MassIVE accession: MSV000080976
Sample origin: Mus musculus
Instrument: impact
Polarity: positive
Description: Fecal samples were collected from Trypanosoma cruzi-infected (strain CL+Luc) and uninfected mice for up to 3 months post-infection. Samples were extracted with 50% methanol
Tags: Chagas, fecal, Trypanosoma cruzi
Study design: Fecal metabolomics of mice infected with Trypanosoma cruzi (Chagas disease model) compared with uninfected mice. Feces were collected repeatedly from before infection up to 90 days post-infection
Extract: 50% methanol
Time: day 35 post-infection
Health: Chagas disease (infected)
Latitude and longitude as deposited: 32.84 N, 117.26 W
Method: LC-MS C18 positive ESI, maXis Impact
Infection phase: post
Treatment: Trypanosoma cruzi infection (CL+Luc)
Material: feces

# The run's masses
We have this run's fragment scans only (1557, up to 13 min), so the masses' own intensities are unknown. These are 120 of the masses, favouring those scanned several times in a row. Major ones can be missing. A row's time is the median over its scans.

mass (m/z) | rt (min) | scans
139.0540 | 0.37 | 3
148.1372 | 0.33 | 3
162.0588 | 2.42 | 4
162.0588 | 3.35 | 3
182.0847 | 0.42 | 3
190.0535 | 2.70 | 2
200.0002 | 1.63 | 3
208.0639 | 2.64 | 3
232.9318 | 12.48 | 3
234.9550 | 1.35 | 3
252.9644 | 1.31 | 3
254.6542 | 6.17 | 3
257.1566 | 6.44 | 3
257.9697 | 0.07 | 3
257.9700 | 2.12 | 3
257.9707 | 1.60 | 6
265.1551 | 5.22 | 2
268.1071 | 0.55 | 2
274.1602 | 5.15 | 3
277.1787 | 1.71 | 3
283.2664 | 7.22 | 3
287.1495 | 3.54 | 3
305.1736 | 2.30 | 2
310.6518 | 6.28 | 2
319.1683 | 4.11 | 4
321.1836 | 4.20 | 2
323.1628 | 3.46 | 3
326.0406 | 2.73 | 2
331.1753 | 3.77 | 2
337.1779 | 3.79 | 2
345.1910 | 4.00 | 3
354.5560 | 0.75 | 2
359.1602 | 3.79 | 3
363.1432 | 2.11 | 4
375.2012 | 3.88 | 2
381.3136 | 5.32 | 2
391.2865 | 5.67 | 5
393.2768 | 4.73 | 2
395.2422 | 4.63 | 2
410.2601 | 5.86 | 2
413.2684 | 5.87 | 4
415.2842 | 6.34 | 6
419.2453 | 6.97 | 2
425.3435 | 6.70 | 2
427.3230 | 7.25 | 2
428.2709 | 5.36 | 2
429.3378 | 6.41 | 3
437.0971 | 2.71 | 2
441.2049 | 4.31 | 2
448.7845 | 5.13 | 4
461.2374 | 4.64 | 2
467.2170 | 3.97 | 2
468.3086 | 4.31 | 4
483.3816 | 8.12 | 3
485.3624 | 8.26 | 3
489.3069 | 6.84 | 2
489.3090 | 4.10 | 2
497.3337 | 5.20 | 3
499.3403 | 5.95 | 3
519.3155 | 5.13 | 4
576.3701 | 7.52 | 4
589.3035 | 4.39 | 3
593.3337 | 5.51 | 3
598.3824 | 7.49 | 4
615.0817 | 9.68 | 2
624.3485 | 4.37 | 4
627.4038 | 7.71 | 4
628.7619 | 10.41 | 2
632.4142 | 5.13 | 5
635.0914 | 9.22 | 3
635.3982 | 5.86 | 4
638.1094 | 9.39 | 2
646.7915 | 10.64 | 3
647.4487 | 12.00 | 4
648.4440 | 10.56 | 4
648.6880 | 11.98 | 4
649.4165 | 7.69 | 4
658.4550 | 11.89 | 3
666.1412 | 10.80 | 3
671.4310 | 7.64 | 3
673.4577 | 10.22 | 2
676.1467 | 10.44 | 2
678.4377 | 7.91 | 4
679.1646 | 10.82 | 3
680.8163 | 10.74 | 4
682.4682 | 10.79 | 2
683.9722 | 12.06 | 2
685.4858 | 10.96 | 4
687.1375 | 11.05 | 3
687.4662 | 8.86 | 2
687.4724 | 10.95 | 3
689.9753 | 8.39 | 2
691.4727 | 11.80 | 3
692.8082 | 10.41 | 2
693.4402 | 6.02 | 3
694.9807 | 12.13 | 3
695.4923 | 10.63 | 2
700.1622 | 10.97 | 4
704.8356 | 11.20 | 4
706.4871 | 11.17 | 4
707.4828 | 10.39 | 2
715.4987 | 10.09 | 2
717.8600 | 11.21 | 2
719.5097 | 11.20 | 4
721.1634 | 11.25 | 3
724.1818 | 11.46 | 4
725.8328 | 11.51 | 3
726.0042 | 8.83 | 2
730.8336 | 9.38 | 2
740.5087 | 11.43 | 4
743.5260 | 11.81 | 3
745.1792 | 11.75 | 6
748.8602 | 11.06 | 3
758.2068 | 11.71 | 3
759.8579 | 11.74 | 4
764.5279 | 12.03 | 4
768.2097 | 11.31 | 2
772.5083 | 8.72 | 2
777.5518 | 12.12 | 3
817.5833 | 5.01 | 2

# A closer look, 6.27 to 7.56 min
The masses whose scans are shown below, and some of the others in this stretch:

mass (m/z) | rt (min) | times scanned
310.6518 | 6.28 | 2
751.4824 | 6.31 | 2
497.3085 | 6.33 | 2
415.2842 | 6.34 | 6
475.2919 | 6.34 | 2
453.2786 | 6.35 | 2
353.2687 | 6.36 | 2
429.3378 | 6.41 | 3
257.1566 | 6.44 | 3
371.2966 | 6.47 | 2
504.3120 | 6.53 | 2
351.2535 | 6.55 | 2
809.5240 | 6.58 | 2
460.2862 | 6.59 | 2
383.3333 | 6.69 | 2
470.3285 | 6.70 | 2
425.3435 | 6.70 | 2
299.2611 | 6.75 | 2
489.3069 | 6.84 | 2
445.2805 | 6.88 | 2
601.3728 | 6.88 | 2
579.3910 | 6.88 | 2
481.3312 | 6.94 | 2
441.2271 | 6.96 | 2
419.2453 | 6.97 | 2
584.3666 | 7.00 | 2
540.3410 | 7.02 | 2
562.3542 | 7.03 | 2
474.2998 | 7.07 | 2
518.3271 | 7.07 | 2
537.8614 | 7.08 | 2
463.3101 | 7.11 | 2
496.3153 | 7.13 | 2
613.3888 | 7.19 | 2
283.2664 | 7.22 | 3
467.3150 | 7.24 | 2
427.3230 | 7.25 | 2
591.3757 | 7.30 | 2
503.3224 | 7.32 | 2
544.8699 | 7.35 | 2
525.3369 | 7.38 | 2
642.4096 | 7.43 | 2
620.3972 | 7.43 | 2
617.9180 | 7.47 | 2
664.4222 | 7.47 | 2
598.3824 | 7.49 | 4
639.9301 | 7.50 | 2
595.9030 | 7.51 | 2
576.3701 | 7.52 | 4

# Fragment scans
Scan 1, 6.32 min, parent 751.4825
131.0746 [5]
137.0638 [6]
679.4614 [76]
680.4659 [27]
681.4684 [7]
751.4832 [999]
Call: Tentative composition C36H72NaO14+. Another ion of the same compound would help confirm this. (p = 0.76)

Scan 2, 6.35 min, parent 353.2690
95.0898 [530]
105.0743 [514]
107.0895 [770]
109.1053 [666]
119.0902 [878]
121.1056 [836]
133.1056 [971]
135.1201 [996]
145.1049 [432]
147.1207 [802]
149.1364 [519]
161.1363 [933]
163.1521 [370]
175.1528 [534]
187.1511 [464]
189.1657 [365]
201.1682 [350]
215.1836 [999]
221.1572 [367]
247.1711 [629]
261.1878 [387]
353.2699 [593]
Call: Tentative composition C21H37O4+. This scan alone may not settle the call. Much of the strong signal is not assigned to this ion.

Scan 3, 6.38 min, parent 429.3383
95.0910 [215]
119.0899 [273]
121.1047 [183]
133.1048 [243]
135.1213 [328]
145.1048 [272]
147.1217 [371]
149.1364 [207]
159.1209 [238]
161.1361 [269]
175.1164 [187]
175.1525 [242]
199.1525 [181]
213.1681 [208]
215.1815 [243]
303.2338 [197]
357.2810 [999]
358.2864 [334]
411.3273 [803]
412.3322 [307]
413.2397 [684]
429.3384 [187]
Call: Ion formula C28H45O3+; adduct and structure open. Much of the strong signal is not assigned to this ion.

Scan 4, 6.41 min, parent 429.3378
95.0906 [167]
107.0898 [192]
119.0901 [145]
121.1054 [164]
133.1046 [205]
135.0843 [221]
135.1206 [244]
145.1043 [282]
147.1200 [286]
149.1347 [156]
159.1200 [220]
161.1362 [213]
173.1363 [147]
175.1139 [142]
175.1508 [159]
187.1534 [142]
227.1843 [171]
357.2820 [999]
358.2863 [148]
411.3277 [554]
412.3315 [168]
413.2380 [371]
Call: Ion formula C28H45O3+; adduct and structure open. Much of the strong signal is not assigned to this ion.

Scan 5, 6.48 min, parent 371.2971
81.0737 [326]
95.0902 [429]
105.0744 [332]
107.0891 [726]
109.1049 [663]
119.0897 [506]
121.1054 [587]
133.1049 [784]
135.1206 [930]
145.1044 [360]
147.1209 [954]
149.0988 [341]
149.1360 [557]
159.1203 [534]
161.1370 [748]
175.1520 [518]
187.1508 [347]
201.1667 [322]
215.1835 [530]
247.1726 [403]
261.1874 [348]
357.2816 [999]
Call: C25H39O2+; most likely C25H42O4 as [M+H-2H2O]+. No structure assigned. Much of the strong signal is not assigned to this ion.

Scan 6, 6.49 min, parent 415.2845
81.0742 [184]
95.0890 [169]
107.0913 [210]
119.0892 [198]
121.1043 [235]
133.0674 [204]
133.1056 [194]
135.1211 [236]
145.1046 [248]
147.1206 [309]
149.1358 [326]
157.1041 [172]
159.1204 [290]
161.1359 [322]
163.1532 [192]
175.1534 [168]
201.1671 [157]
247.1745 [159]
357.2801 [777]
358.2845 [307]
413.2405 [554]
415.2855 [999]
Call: Ion formula C24H40NaO4+; adduct and structure open. This scan alone may not settle the call. Much of the strong signal is not assigned to this ion.

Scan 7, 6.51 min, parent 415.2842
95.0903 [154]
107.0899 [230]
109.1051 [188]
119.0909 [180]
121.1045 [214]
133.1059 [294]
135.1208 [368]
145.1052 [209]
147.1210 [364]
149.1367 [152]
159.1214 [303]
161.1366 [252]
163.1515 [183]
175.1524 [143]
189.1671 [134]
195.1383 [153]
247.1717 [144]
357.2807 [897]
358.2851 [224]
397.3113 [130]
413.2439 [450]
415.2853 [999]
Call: Tentative composition C24H40NaO4+. This scan alone may not settle the call. Much of the strong signal is not assigned to this ion.

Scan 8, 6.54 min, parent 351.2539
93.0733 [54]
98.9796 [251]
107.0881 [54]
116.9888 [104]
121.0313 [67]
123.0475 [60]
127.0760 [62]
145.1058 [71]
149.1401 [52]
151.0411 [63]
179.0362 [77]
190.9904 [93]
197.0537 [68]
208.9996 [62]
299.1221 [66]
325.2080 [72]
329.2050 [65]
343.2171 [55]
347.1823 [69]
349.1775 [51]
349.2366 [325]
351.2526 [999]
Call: Tentative composition C19H36NaO4+. Another ion of the same compound would help confirm this.

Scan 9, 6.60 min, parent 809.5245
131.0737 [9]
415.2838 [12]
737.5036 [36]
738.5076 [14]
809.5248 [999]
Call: Tentative composition C39H78NaO15+. Another ion of the same compound would help confirm this. (p = 0.73)

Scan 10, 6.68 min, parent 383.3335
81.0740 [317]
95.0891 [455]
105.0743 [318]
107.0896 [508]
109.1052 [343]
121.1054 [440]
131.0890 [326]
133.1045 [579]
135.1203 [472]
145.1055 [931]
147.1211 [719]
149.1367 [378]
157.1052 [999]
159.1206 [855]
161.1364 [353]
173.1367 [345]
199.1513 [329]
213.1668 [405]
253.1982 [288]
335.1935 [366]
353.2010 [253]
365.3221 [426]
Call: Ion formula C27H43O+; adduct and structure open. Much of the strong signal is not assigned to this ion.

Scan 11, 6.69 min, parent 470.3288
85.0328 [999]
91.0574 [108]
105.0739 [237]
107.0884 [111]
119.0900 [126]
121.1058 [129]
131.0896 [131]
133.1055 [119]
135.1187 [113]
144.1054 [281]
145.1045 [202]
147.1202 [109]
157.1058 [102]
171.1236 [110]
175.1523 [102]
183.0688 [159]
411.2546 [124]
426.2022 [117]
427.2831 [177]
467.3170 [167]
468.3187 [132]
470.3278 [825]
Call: Precursor loses C3H9N to 411.2546. Formula: undetermined. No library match.

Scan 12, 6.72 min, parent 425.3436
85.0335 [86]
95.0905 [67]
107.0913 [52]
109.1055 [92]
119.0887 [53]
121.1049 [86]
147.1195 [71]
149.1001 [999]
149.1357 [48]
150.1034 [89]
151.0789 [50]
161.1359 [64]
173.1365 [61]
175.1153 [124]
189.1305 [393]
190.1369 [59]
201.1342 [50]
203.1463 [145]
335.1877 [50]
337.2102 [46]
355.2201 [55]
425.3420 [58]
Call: Tentative composition C29H45O2+. Much of the strong signal is not assigned to this ion.

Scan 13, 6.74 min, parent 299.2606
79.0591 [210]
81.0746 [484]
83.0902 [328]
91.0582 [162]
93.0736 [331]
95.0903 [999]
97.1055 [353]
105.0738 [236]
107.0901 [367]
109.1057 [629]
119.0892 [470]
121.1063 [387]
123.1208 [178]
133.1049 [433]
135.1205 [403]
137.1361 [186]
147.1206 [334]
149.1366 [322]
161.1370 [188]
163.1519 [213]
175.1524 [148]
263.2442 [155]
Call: Tentative composition C18H35O3+. This scan alone may not settle the call. Much of the strong signal is not assigned to this ion.

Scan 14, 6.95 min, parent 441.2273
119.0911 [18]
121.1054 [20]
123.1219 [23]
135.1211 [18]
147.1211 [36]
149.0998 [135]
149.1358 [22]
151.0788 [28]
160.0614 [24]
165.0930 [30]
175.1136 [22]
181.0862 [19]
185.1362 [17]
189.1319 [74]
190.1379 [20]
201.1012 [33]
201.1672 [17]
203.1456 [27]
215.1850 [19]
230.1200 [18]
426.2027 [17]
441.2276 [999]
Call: Tentative composition C24H34NaO6+. This scan alone may not settle the call.

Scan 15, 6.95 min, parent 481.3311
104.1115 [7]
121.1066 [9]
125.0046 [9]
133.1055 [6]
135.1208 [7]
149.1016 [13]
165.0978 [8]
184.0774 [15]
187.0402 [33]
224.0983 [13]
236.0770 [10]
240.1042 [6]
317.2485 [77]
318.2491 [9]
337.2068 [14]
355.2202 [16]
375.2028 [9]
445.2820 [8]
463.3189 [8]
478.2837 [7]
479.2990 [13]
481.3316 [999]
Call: Precursor loses H2O to 463.3189. Formula: undetermined. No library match.

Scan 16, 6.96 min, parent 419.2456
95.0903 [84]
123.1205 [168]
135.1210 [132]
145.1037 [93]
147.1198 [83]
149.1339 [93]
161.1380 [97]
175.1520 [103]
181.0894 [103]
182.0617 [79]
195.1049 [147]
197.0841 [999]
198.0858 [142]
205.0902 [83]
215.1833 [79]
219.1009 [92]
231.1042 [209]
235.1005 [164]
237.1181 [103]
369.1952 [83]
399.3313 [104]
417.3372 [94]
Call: Tentative composition C24H35O6+. This scan alone may not settle the call. Much of the strong signal is not assigned to this ion.

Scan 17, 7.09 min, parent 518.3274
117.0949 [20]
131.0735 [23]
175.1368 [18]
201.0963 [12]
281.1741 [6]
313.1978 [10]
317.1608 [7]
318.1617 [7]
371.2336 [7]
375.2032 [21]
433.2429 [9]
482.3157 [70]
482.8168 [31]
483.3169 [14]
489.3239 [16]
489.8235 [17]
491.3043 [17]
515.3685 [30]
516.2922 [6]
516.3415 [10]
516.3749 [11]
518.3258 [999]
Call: Tentative composition C26H49NO7P+. This scan alone may not settle the call.

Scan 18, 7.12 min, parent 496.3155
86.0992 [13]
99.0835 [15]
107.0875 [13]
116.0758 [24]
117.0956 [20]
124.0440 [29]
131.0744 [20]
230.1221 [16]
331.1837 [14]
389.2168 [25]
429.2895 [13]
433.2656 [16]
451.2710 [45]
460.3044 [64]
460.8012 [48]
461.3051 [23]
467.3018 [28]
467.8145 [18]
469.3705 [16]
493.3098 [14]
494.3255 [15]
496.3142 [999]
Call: Formula: undetermined. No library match.

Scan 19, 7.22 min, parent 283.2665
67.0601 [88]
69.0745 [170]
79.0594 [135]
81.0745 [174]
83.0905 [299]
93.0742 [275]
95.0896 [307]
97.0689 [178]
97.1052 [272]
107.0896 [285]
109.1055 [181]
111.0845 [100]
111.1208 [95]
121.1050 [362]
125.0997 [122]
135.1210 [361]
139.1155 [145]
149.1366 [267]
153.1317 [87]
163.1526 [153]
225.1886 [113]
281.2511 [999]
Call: Tentative composition C18H35O2+. Much of the strong signal is not assigned to this ion.

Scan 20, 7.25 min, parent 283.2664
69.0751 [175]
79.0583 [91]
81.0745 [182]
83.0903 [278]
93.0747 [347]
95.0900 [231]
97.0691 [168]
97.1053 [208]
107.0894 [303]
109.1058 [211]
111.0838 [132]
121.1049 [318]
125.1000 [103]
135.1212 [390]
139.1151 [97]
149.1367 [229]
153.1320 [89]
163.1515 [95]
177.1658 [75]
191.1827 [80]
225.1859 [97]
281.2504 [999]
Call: Tentative composition C18H35O2+. Much of the strong signal is not assigned to this ion.

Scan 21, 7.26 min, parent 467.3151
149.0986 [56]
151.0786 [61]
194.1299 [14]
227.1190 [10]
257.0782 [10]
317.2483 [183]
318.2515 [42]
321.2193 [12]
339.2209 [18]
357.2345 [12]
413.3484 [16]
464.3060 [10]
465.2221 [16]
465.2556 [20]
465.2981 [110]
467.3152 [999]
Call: Tentative composition C28H44NaO4+. This scan alone may not settle the call.

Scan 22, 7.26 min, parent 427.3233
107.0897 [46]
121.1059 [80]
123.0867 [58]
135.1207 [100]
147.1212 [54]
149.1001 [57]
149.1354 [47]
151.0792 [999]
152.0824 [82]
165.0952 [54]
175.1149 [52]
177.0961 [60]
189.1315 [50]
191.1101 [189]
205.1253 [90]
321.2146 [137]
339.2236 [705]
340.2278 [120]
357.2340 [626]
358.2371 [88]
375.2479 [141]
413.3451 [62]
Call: Tentative composition C28H43O3+. Much of the strong signal is not assigned to this ion.

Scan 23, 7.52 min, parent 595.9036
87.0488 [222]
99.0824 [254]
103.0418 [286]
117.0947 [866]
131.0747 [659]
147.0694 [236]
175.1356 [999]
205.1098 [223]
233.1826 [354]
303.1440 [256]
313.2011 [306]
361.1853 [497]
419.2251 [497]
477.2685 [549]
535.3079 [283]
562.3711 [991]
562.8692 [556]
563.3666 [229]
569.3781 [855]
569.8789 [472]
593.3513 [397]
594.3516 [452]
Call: Formula: undetermined. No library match.

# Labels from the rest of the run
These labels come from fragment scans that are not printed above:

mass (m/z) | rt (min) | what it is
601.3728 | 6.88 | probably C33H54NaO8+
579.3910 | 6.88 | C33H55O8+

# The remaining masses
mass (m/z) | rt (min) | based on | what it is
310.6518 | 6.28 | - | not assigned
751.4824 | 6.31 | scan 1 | tentatively C36H72NaO14+
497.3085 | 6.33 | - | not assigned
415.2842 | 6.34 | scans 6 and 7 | probably C24H40NaO4+ (the spectrum may be mixed)
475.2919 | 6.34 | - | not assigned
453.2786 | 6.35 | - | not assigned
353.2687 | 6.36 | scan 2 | tentatively C21H37O4+ (the spectrum may be mixed)
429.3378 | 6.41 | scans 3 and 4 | probably C28H45O3+ (the spectrum may be mixed)
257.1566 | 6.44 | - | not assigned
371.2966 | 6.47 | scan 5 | probably C25H42O4 [M+H-2H2O]+ (the spectrum may be mixed)
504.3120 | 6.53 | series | probably an ethoxylated polymer, one of a series 44.026 Da apart in neutral mass
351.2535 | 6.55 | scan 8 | tentatively C19H36NaO4+
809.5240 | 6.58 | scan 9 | tentatively C39H78NaO15+
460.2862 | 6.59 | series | probably an ethoxylated polymer, one of a series 44.026 Da apart in neutral mass
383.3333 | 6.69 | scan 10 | probably C27H43O+ (the spectrum may be mixed)
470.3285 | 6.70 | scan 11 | not assigned
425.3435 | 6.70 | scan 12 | tentatively C29H45O2+ (the spectrum may be mixed)
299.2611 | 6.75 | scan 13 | tentatively C18H35O3+ (the spectrum may be mixed)
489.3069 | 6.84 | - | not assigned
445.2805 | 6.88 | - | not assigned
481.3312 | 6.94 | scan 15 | not assigned
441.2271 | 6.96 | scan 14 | tentatively C24H34NaO6+
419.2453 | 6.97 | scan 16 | tentatively C24H35O6+ (the spectrum may be mixed)
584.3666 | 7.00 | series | probably an ethoxylated polymer, one of a series 44.026 Da apart in neutral mass
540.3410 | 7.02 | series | probably an ethoxylated polymer, one of a series 44.026 Da apart in neutral mass
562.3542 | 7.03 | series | probably an ethoxylated polymer, one of a series 44.026 Da apart in neutral mass
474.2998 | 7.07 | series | probably an ethoxylated polymer, one of a series 44.026 Da apart in neutral mass
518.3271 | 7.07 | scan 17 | tentatively C26H49NO7P+, in a PEG-type series, so probably a contaminant
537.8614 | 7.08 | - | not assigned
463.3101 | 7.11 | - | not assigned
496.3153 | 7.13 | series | probably an ethoxylated polymer, one of a series 44.026 Da apart in neutral mass
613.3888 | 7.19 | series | probably an ethoxylated polymer, one of a series 44.026 Da apart in neutral mass
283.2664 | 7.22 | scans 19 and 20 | tentatively C18H35O2+ (the spectrum may be mixed)
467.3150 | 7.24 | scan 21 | tentatively C28H44NaO4+
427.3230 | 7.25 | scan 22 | tentatively C28H43O3+ (the spectrum may be mixed)
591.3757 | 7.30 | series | probably an ethoxylated polymer, one of a series 44.026 Da apart in neutral mass
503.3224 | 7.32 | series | probably an ethoxylated polymer, one of a series 44.026 Da apart in neutral mass
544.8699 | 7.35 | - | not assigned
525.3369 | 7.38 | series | probably an ethoxylated polymer, one of a series 44.026 Da apart in neutral mass
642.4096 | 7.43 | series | probably an ethoxylated polymer, one of a series 44.026 Da apart in neutral mass
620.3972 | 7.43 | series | probably an ethoxylated polymer, one of a series 44.026 Da apart in neutral mass
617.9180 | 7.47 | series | probably an ethoxylated polymer, one of a series 44.026 Da apart in neutral mass
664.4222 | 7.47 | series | probably an ethoxylated polymer, one of a series 44.026 Da apart in neutral mass
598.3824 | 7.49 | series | probably an ethoxylated polymer, one of a series 44.026 Da apart in neutral mass
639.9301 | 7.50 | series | probably an ethoxylated polymer, one of a series 44.026 Da apart in neutral mass
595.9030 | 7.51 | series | probably an ethoxylated polymer, one of a series 44.026 Da apart in neutral mass
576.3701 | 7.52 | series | probably an ethoxylated polymer, one of a series 44.026 Da apart in neutral mass